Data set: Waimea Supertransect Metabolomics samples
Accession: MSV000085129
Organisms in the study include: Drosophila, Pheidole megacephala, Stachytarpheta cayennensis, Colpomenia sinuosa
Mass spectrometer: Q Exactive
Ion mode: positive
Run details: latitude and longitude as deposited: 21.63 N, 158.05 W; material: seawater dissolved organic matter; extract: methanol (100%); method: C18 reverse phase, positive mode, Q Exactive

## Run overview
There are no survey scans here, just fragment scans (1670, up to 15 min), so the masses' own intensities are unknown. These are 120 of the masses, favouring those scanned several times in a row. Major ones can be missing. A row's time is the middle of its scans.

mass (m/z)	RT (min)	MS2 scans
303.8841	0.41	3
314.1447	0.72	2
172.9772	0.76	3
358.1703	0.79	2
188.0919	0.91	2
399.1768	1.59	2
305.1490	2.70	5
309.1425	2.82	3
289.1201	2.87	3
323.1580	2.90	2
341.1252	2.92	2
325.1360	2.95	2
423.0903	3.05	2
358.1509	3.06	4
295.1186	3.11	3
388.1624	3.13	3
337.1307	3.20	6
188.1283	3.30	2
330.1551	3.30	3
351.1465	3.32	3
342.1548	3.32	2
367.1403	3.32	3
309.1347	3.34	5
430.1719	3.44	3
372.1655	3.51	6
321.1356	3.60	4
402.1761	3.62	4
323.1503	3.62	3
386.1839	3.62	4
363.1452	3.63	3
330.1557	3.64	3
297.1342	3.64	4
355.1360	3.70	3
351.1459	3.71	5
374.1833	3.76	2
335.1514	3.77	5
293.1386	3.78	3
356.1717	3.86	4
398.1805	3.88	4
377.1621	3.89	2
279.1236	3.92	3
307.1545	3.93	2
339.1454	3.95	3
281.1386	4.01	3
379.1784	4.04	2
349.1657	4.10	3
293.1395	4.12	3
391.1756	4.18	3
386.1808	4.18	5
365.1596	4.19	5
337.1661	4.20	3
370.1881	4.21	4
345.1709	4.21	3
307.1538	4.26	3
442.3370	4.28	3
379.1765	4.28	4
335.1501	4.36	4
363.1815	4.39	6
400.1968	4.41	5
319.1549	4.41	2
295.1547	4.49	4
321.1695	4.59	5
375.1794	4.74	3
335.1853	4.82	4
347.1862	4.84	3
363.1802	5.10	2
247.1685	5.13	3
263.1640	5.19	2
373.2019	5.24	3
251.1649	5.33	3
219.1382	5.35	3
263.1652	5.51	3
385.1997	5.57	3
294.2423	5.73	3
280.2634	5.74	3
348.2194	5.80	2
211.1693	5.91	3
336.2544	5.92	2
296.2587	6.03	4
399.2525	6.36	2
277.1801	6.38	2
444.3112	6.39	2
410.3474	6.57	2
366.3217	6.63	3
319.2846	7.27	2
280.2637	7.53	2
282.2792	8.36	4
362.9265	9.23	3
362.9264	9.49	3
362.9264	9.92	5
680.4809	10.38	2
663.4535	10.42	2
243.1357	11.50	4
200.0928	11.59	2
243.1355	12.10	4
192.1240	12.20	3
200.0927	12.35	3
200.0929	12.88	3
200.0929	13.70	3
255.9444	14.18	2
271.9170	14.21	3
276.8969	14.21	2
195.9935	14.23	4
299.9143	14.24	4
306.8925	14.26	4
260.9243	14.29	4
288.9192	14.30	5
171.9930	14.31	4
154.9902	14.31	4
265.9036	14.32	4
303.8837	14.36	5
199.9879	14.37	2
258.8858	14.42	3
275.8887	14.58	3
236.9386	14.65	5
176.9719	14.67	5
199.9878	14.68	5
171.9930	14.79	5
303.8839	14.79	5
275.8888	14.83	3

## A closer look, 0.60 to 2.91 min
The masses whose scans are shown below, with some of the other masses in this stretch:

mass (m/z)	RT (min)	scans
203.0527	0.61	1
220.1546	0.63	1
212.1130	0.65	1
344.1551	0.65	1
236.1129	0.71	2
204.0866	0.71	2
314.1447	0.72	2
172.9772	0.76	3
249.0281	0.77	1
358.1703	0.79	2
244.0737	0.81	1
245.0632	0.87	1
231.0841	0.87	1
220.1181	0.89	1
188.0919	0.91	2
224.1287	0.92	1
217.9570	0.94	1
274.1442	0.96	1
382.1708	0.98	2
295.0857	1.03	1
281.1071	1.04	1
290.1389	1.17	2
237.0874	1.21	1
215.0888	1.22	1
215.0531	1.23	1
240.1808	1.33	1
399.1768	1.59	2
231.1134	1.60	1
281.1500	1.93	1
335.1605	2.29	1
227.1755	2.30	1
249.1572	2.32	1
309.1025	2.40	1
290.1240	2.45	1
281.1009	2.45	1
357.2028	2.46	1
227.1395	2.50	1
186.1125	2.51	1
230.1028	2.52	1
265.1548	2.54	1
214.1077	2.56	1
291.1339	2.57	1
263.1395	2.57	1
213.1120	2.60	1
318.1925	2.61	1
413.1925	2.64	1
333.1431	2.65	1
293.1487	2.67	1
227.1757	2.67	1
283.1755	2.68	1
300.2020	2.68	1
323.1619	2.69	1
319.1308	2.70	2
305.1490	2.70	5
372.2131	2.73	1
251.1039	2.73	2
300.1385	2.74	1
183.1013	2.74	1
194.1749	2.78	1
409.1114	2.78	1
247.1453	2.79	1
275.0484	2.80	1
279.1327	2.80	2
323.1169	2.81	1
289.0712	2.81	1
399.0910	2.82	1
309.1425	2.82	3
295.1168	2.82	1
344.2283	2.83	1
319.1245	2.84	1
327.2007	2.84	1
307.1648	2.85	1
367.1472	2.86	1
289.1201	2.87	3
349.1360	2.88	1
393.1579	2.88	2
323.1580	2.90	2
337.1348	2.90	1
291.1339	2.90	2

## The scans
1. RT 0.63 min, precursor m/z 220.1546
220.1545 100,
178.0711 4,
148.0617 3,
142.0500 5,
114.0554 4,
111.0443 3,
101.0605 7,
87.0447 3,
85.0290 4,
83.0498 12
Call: Best ion formula, uncertain: C10H22NO4+.
Fragment ions: 220.1545 = precursor | 148.0617 = C5H10NO4+ | 114.0554 = C5H8NO2+ | 111.0443 = C6H7O2+ | 101.0605 = C5H9O2+ | 87.0447 = C4H7O2+ | 85.0290 = C4H5O2+ | 83.0498 = C5H7O+

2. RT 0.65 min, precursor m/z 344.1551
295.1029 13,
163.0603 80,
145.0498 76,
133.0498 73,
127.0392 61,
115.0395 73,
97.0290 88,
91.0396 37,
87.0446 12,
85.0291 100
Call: Ion C12H26NO10+, likely [M+NH4]+ of C12H22O10; structure open.
Fragment ions: 295.1029 = C11H19O9+ | 163.0603 = C6H11O5+ | 145.0498 = C6H9O4+ | 133.0498 = C5H9O4+ | 127.0392 = C6H7O3+ | 115.0395 = C5H7O3+ | 97.0290 = C5H5O2+ | 91.0396 = C3H7O3+ | 87.0446 = C4H7O2+ | 85.0291 = C4H5O2+

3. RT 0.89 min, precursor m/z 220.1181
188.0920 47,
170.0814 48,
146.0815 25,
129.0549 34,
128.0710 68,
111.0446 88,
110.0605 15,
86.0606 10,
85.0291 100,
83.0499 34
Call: Ion C9H18NO5+, likely [M+H]+ of C9H17NO5; structure open.
Fragment ions: 188.0920 = C8H14NO4+ | 170.0814 = C8H12NO3+ | 146.0815 = C6H12NO3+ | 129.0549 = C6H9O3+ | 128.0710 = C6H10NO2+ | 111.0446 = C6H7O2+ | 110.0605 = C6H8NO+ | 86.0606 = C4H8NO+ | 85.0291 = C4H5O2+ | 83.0499 = C5H7O+

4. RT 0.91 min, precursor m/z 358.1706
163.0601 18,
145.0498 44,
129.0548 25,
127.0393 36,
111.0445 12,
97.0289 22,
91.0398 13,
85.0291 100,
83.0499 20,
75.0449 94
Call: Ion C13H28NO10+, likely [M+NH4]+ of C13H24O10; structure open.
Fragment ions: 163.0601 = C6H11O5+ | 145.0498 = C6H9O4+ | 129.0548 = C6H9O3+ | 127.0393 = C6H7O3+ | 111.0445 = C6H7O2+ | 97.0289 = C5H5O2+ | 91.0398 = C3H7O3+ | 85.0291 = C4H5O2+ | 83.0499 = C5H7O+ | 75.0449 = C3H7O2+

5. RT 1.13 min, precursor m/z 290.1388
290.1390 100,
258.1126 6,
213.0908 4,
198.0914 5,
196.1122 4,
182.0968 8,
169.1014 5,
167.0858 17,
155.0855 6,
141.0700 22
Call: The ion is C16H20NO4+.
Fragment ions: 290.1390 = precursor | 258.1126 = C15H16NO3+ | 213.0908 = C14H13O2+ | 198.0914 = C13H12NO+ | 196.1122 = C14H14N+ | 182.0968 = C13H12N+ | 169.1014 = C13H13+ | 167.0858 = C13H11+ | 155.0855 = C12H11+ | 141.0700 = C11H9+

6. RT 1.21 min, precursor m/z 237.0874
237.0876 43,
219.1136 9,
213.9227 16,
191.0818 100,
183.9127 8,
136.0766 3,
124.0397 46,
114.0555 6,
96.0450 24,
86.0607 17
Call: Ion C11H13N2O4+, likely [M+H]+ of C11H12N2O4; structure open. Likely class: Carboxylic acids and derivatives.
Fragment ions: 237.0876 = precursor | 191.0818 = C10H11N2O2+ | 124.0397 = C6H6NO2+ | 114.0555 = C5H8NO2+ | 96.0450 = C5H6NO+ | 86.0607 = C4H8NO+
Structure candidates for C11H12N2O4 [M+H]+, most likely first: O=C(O)C1CC(O)CN1C(=O)c1ccccn1 11% | not listed 89%

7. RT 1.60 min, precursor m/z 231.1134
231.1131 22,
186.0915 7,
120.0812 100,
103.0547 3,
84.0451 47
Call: The ion is C13H15N2O2+.
Fragment ions: 231.1131 = precursor | 186.0915 = C12H12NO+ | 120.0812 = C8H10N+ | 84.0451 = C4H6NO+
Structure candidates for C13H16N2O3 [M+H-H2O]+, most likely first: N-(2-hydroxy-2-phenylethyl)-5-oxopyrrolidine-2-carboxamide, O=C1CCC(C(=O)NCC(O)c2ccccc2)N1 48% | 4-amino-5-(2,3-dihydroindol-1-yl)-5-oxopentanoic acid, NC(CCC(=O)O)C(=O)N1CCc2ccccc21 10% | not listed 42%

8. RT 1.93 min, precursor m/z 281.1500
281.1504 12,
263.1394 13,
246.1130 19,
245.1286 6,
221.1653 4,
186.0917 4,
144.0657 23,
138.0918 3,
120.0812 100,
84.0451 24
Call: Ion C14H21N2O4+, likely [M+H]+ of C14H20N2O4; structure open.
Fragment ions: 281.1504 = precursor | 263.1394 = C14H19N2O3+ | 246.1130 = C14H16NO3+ | 245.1286 = C14H17N2O2+ | 186.0917 = C12H12NO+ | 144.0657 = C6H10NO3+ | 120.0812 = C8H10N+ | 84.0451 = C4H6NO+
Structure candidates for C14H20N2O4 [M+H]+, most likely first: COC(=O)C(N)CCC(=O)NCC(O)c1ccccc1 (in silico) 12% | not listed 88%

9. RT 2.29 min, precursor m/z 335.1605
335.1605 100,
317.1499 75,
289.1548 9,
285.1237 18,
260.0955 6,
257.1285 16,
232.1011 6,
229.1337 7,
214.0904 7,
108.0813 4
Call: Ion C17H23N2O5+, likely [M+H]+ of C17H22N2O5; structure open.
Fragment ions: 335.1605 = precursor | 317.1499 = C17H21N2O4+ | 289.1548 = C16H21N2O3+ | 285.1237 = C16H17N2O3+ | 257.1285 = C15H17N2O2+ | 229.1337 = C14H17N2O+ | 108.0813 = C7H10N+

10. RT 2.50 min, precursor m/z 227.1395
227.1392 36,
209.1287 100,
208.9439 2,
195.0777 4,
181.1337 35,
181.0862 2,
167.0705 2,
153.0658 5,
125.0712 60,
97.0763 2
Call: Ion C11H19N2O3+, likely [M+H]+ of C11H18N2O3; structure open.
Fragment ions: 227.1392 = precursor | 209.1287 = C11H17N2O2+ | 181.1337 = C10H17N2O+ | 153.0658 = C7H9N2O2+ | 125.0712 = C6H9N2O+

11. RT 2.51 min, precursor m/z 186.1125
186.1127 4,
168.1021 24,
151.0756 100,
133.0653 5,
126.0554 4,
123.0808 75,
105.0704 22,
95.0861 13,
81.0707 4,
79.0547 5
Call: The ion is C9H16NO3+.
Fragment ions: 186.1127 = precursor | 168.1021 = C9H14NO2+ | 151.0756 = C9H11O2+ | 133.0653 = C9H9O+ | 123.0808 = C8H11O+ | 105.0704 = C8H9+ | 95.0861 = C7H11+ | 81.0707 = C6H9+ | 79.0547 = C6H7+

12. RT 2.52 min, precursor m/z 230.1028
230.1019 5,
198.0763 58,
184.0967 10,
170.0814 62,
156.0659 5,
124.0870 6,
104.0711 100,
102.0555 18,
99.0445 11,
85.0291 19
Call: Ion C10H16NO5+, likely [M+H]+ of C10H15NO5; structure open.
Fragment ions: 230.1019 = precursor | 198.0763 = C9H12NO4+ | 184.0967 = C9H14NO3+ | 170.0814 = C8H12NO3+ | 156.0659 = C7H10NO3+ | 104.0711 = C4H10NO2+ | 102.0555 = C4H8NO2+ | 99.0445 = C5H7O2+ | 85.0291 = C4H5O2+

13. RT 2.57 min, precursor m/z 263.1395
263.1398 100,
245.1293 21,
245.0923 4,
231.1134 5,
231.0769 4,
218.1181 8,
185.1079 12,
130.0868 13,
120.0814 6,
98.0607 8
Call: The ion is C14H19N2O3+.
Fragment ions: 263.1398 = precursor | 245.1293 = C14H17N2O2+ | 231.1134 = C13H15N2O2+ | 218.1181 = C13H16NO2+ | 185.1079 = C12H13N2+ | 130.0868 = C6H12NO2+ | 120.0814 = C8H10N+ | 98.0607 = C5H8NO+

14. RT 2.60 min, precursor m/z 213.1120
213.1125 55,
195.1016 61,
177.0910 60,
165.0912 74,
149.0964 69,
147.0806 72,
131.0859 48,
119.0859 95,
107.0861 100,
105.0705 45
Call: Ion C11H17O4+, likely [M+H]+ of C11H16O4; structure open.
Fragment ions: 213.1125 = precursor | 195.1016 = C11H15O3+ | 177.0910 = C11H13O2+ | 165.0912 = C10H13O2+ | 149.0964 = C10H13O+ | 147.0806 = C10H11O+ | 131.0859 = C10H11+ | 119.0859 = C9H11+ | 107.0861 = C8H11+ | 105.0705 = C8H9+

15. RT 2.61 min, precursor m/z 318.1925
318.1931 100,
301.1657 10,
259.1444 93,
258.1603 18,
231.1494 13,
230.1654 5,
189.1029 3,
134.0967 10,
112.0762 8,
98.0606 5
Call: Ion C16H24N5O2+, likely [M+H]+ of C16H23N5O2; structure open. Likely class: Carboxylic acids and derivatives.
Fragment ions: 318.1931 = precursor | 301.1657 = C16H21N4O2+ | 259.1444 = C15H19N2O2+ | 258.1603 = C15H20N3O+ | 231.1494 = C14H19N2O+ | 230.1654 = C14H20N3+ | 134.0967 = C9H12N+ | 112.0762 = C6H10NO+ | 98.0606 = C5H8NO+

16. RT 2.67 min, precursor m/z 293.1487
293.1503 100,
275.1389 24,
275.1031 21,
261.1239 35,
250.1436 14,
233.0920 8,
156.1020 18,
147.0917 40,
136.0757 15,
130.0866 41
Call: Best ion formula, uncertain: C15H21N2O4+.
Fragment ions: 293.1503 = precursor | 275.1389 = C15H19N2O3+ | 261.1239 = C14H17N2O3+ | 250.1436 = C14H20NO3+ | 233.0920 = C12H13N2O3+ | 156.1020 = C8H14NO2+ | 147.0917 = C9H11N2+ | 136.0757 = C8H10NO+ | 130.0866 = C6H12NO2+

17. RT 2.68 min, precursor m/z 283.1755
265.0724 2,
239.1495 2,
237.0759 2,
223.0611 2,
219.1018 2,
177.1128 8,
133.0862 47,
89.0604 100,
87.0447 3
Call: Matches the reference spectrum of Hexaethylene glycol. Formula C12H26O7, ion [M+H]+, structure OCCOCCOCCOCCOCCOCCO. Regioisomers cannot be ruled out by MS2.
Fragment ions: 239.1495 = C10H23O6+ | 177.1128 = C8H17O4+ (piece *CCOCCOCCOCCO) | 133.0862 = C6H13O3+ (piece *CCOCCOCCO) | 89.0604 = C4H9O2+ (piece *CCOCCO) | 87.0447 = C4H7O2+

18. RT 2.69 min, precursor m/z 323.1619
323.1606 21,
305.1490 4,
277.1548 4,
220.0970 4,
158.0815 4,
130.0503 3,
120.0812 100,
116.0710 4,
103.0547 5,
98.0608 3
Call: Best ion formula, uncertain: C16H23N2O5+. A better scan would help confirm this.
Fragment ions: 323.1606 = precursor | 305.1490 = C16H21N2O4+ | 158.0815 = C7H12NO3+ | 120.0812 = C8H10N+ | 103.0547 = C8H7+

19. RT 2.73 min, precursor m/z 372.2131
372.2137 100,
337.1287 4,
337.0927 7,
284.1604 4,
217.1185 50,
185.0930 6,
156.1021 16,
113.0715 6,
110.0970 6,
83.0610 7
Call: By mass alone: 113.0715 C5H9N2O+, 110.0970 C7H12N+, 83.0610 C4H7N2+. Tentative formulas, best first: C17H30N3O6+ 0.21. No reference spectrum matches.

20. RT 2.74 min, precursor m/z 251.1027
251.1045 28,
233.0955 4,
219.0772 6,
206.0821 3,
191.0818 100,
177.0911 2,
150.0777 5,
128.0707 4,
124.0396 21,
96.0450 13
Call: Ion C12H15N2O4+, likely [M+H]+ of C12H14N2O4; structure open.
Fragment ions: 251.1045 = precursor | 219.0772 = C11H11N2O3+ | 191.0818 = C10H11N2O2+ | 124.0396 = C6H6NO2+ | 96.0450 = C5H6NO+

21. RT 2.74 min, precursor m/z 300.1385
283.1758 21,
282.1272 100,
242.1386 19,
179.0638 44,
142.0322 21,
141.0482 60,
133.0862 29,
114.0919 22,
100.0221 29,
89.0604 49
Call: Tentative formulas, best first: C13H22N3O3S+ 0.68. If right, neutral C13H21N3O3S, [M+H]+. Assuming C13H22N3O3S+: assigned product ions: 282.1272 C13H20N3O2S+, 179.0638 C9H11N2S+, 142.0322 C6H8NOS+, 141.0482 C6H9N2S+, 114.0919 C6H12NO+, 100.0221 C4H6NS+. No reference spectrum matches.

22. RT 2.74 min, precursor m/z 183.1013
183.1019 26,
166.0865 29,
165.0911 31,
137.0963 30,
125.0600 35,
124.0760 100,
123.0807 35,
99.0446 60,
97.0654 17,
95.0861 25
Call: The ion is C10H15O3+.
Fragment ions: 183.1019 = precursor | 165.0911 = C10H13O2+ | 137.0963 = C9H13O+ | 125.0600 = C7H9O2+ | 123.0807 = C8H11O+ | 99.0446 = C5H7O2+ | 97.0654 = C6H9O+ | 95.0861 = C7H11+

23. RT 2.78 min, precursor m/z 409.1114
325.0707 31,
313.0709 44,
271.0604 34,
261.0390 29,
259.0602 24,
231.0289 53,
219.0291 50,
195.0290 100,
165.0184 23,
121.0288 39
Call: Putatively 1,5-anhydro-1-[2,4,6-trihydroxy-3-(4-hydroxybenzoyl)phenyl]-d-glucitol (C19H20O10, [M+H]+): O=C(c1ccc(O)cc1)c1c(O)cc(O)c(C2OC(CO)C(O)C(O)C2O)c1O.
Fragment ions: 325.0707 = C18H13O6+ | 313.0709 = C17H13O6+ | 271.0604 = C15H11O5+ | 261.0390 = C13H9O6+ | 259.0602 = C14H11O5+ | 231.0289 = C12H7O5+ | 219.0291 = C11H7O5+ | 195.0290 = C9H7O5+ | 165.0184 = C8H5O4+ | 121.0288 = C7H5O2+ (piece *C(=O)c1ccc(O)cc1)

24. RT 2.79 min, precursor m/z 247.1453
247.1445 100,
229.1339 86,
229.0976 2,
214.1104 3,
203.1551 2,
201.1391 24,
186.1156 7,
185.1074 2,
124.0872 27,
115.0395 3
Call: Best ion formula, uncertain: C14H19N2O2+. A better scan would help confirm this.
Fragment ions: 247.1445 = precursor | 229.1339 = C14H17N2O+ | 201.1391 = C13H17N2+

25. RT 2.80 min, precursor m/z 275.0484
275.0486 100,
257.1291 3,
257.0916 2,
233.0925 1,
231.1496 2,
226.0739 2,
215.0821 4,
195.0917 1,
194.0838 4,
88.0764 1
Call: [M+H]+ of C13H10N2O3S: Ensulizole, O=S(=O)(O)c1ccc2nc(-c3ccccc3)[nH]c2c1, or an isomer much like it.

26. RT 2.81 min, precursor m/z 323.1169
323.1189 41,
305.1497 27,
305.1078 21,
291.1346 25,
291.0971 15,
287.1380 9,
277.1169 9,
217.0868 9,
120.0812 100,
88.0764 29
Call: Neutral losses: H2O to 305.1078. By mass alone: 120.0812 C8H10N+, 88.0764 C4H10NO+. Possible markers: 120.0812 (phenylalanine immonium). Tentative formulas, best first: C14H19N4O3S+ 0.09. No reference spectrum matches.

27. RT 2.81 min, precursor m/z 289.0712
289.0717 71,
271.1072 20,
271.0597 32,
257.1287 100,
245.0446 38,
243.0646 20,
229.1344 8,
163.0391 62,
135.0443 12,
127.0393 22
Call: Ion C15H13O6+, likely [M+H]+ of C15H12O6; structure open.
Fragment ions: 289.0717 = precursor | 271.0597 = C15H11O5+ | 245.0446 = C13H9O5+ | 243.0646 = C14H11O4+ | 163.0391 = C9H7O3+ | 135.0443 = C8H7O2+ | 127.0393 = C6H7O3+

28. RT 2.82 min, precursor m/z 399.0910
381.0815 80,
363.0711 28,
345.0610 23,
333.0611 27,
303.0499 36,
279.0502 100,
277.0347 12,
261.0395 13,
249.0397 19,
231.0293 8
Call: Ion C17H19O11+, likely [M+H]+ of C17H18O11; structure open.
Fragment ions: 381.0815 = C17H17O10+ | 363.0711 = C17H15O9+ | 345.0610 = C17H13O8+ | 333.0611 = C16H13O8+ | 303.0499 = C15H11O7+ | 279.0502 = C13H11O7+ | 277.0347 = C13H9O7+ | 261.0395 = C13H9O6+ | 249.0397 = C12H9O6+ | 231.0293 = C12H7O5+

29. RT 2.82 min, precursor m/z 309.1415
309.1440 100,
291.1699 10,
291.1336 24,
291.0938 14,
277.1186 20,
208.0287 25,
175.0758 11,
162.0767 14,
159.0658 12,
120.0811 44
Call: Best ion formula, uncertain: C13H22N2NaO5+. A better scan would help confirm this.
Fragment ions: 309.1440 = precursor | 291.1336 = C13H20N2NaO4+ | 277.1186 = C12H18N2NaO4+ | 175.0758 = C11H11O2+ | 162.0767 = C6H12NO4+ | 159.0658 = C7H11O4+ | 120.0811 = C8H10N+

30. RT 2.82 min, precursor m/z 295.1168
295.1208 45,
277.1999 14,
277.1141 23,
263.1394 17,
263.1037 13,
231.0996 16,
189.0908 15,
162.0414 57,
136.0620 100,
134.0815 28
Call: The ion is C15H19O6+. A better scan would help confirm this. Much of the strong signal is not assigned to this ion.

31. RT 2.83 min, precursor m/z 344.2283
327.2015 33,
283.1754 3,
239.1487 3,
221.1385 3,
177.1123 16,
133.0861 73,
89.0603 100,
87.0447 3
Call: Best structure, with high confidence: heptaethylene glycol, OCCOCCOCCOCCOCCOCCOCCO (C14H30O8, [M+NH4]+).
Fragment ions: 327.2015 = C14H31O8+ | 177.1123 = C8H17O4+ (piece *CCOCCOCCOCCO) | 133.0861 = C6H13O3+ (piece *CCOCCOCCO) | 89.0603 = C4H9O2+ (piece *CCOCCO)
Structure candidates for C14H30O8 [M+NH4]+, most likely first: heptaethylene glycol, OCCOCCOCCOCCOCCOCCOCCO 96% | not listed 4%

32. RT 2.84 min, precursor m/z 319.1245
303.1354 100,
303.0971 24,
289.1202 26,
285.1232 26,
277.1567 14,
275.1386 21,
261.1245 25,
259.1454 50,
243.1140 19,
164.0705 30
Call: Best ion formula, uncertain: C14H20N2NaO5+. A better scan would help confirm this. Much of the strong signal is not assigned to this ion.

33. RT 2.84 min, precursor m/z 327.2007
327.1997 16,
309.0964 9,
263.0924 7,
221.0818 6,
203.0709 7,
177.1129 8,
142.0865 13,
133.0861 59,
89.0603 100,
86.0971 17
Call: Comes out with scan 31, and the two masses fit one molecule, C14H30O8, as [M+NH4]+ there and [M+H]+ here. Going by this scan only: By mass alone: 89.0603 C4H9O2+, 86.0971 C5H12N+. Possible markers: 89.0603 (polyethylene glycol unit), 86.0971 (leucine or isoleucine immonium). No confident formula. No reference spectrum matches.

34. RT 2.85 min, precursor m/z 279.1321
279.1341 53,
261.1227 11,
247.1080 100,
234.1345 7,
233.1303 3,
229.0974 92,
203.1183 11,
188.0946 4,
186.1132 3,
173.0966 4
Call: Neutral losses: H2O to 261.1227, CH4O to 247.1080. Tentative formulas, best first: C14H19N2O4+ 0.76. If right, neutral C14H18N2O4, [M+H]+. Assuming C14H19N2O4+: fragment formulas: 261.1227 C14H17N2O3+, 247.1080 C13H15N2O3+, 229.0974 C13H13N2O2+, 203.1183 C12H15N2O+, 173.0966 C12H13O+. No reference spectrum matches.

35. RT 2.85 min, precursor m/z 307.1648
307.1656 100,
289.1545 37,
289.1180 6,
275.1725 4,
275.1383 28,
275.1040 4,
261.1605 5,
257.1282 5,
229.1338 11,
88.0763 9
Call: The ion is C16H23N2O4+.
Fragment ions: 307.1656 = precursor | 289.1545 = C16H21N2O3+ | 275.1383 = C15H19N2O3+ | 261.1605 = C15H21N2O2+ | 257.1282 = C15H17N2O2+ | 229.1338 = C14H17N2O+ | 88.0763 = C4H10NO+

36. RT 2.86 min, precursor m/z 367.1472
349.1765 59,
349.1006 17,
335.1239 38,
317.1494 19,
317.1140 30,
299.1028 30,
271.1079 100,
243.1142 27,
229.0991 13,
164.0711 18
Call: Best ion formula, uncertain: C21H20FN2O3+. A better scan would help confirm this.

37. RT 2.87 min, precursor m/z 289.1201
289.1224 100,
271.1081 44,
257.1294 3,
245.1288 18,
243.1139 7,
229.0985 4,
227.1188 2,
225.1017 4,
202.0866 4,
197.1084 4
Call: Tentative formulas, best first: C15H17N2O4+ 0.56. If right, neutral C15H16N2O4, [M+H]+. Assuming C15H17N2O4+: fragments: 271.1081 C15H15N2O3+, 245.1288 C14H17N2O2+, 243.1139 C14H15N2O2+, 229.0985 C13H13N2O2+, 227.1188 C14H15N2O+, 225.1017 C14H13N2O+, 202.0866 C12H12NO2+, 197.1084 C13H13N2+. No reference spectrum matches.

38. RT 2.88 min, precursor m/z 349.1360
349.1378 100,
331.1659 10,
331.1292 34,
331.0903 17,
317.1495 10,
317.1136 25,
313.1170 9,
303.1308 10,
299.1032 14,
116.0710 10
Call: Neutral losses: 2 H2O to 313.1170, CH2O2 to 303.1308. By mass alone: 116.0710 C5H10NO2+. No confident formula. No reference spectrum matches.

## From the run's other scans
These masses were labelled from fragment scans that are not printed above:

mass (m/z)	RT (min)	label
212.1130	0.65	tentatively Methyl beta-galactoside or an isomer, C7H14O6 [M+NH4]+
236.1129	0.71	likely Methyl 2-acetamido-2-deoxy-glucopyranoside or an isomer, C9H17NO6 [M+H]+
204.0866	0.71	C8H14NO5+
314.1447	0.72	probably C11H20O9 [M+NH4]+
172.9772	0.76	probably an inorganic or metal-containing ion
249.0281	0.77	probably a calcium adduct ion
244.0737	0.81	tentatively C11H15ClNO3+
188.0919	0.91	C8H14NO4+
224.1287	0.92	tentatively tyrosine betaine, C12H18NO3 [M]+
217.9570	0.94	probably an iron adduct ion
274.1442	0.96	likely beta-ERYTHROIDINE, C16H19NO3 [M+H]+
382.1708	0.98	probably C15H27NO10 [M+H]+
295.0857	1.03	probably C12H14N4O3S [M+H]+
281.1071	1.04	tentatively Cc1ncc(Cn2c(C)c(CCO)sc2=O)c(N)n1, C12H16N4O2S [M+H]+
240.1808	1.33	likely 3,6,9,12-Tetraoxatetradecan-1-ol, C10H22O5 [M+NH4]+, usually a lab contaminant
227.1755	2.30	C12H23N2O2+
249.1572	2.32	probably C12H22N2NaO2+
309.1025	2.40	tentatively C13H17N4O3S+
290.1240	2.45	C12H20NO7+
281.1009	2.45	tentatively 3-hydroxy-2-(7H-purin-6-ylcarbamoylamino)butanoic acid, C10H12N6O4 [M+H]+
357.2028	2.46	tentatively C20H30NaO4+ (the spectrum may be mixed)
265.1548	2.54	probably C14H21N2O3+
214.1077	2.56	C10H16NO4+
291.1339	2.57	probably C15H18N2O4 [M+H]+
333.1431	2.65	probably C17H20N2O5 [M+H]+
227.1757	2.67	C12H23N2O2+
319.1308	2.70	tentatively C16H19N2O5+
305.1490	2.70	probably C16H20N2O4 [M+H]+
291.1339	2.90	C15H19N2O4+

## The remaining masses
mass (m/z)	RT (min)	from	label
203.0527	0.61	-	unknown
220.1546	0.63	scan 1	tentatively C10H22NO4+
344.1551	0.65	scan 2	probably C12H22O10 [M+NH4]+
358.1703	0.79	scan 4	probably C13H24O10 [M+NH4]+
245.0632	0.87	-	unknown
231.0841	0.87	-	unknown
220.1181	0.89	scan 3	probably C9H17NO5 [M+H]+
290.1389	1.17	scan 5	C16H20NO4+
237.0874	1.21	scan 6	probably C11H12N2O4 [M+H]+
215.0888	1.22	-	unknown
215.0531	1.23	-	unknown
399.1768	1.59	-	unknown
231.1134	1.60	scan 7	C13H15N2O2+
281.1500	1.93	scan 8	probably C14H20N2O4 [M+H]+
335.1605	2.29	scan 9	probably C17H22N2O5 [M+H]+
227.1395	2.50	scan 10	probably C11H18N2O3 [M+H]+
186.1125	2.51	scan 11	C9H16NO3+
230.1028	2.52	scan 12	probably C10H15NO5 [M+H]+
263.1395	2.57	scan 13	C14H19N2O3+
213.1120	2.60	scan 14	probably C11H16O4 [M+H]+
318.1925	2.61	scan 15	probably C16H23N5O2 [M+H]+
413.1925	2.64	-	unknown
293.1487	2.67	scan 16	tentatively C15H21N2O4+
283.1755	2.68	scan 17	putatively Hexaethylene glycol, C12H26O7 [M+H]+, usually a lab contaminant
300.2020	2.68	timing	probably [M+NH4]+ of the molecule that gives 283.1755 (putatively Hexaethylene glycol), usually a lab contaminant
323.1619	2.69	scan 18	tentatively C16H23N2O5+
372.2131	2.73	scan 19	unknown
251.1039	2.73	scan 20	probably C12H14N2O4 [M+H]+
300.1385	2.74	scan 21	unknown
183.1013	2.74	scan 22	C10H15O3+
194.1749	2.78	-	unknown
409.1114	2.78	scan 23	putatively 1,5-anhydro-1-[2,4,6-trihydroxy-3-(4-hydroxybenzoyl)phenyl]-d-glucitol, C19H20O10 [M+H]+
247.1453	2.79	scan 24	tentatively C14H19N2O2+
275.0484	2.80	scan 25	likely Ensulizole or an isomer, C13H10N2O3S [M+H]+, usually a lab contaminant
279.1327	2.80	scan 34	unknown
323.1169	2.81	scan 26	unknown
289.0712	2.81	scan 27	probably C15H12O6 [M+H]+
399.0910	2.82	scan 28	probably C17H18O11 [M+H]+
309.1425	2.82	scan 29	tentatively C13H22N2NaO5+
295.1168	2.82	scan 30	probably C15H19O6+ (the spectrum may be mixed)
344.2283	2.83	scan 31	heptaethylene glycol, C14H30O8 [M+NH4]+, usually a lab contaminant
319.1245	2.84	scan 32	tentatively C14H20N2NaO5+ (the spectrum may be mixed)
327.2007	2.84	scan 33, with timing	probably [M+H]+ of the molecule that gives 344.2283 (heptaethylene glycol), usually a lab contaminant
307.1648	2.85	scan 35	C16H23N2O4+
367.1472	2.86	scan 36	tentatively C21H20FN2O3+
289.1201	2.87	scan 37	unknown
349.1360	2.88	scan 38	unknown
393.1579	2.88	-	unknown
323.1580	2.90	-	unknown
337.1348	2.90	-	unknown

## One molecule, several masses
- At 2.68 min, 2 masses probably come from one molecule, putatively Hexaethylene glycol (C12H26O7), usually a lab contaminant: 283.1755 [M+H]+ and 300.2020 [M+NH4]+.
- At 2.83 min, 2 masses probably come from one molecule, heptaethylene glycol (C14H30O8), usually a lab contaminant: 344.2283 [M+NH4]+ and 327.2007 [M+H]+.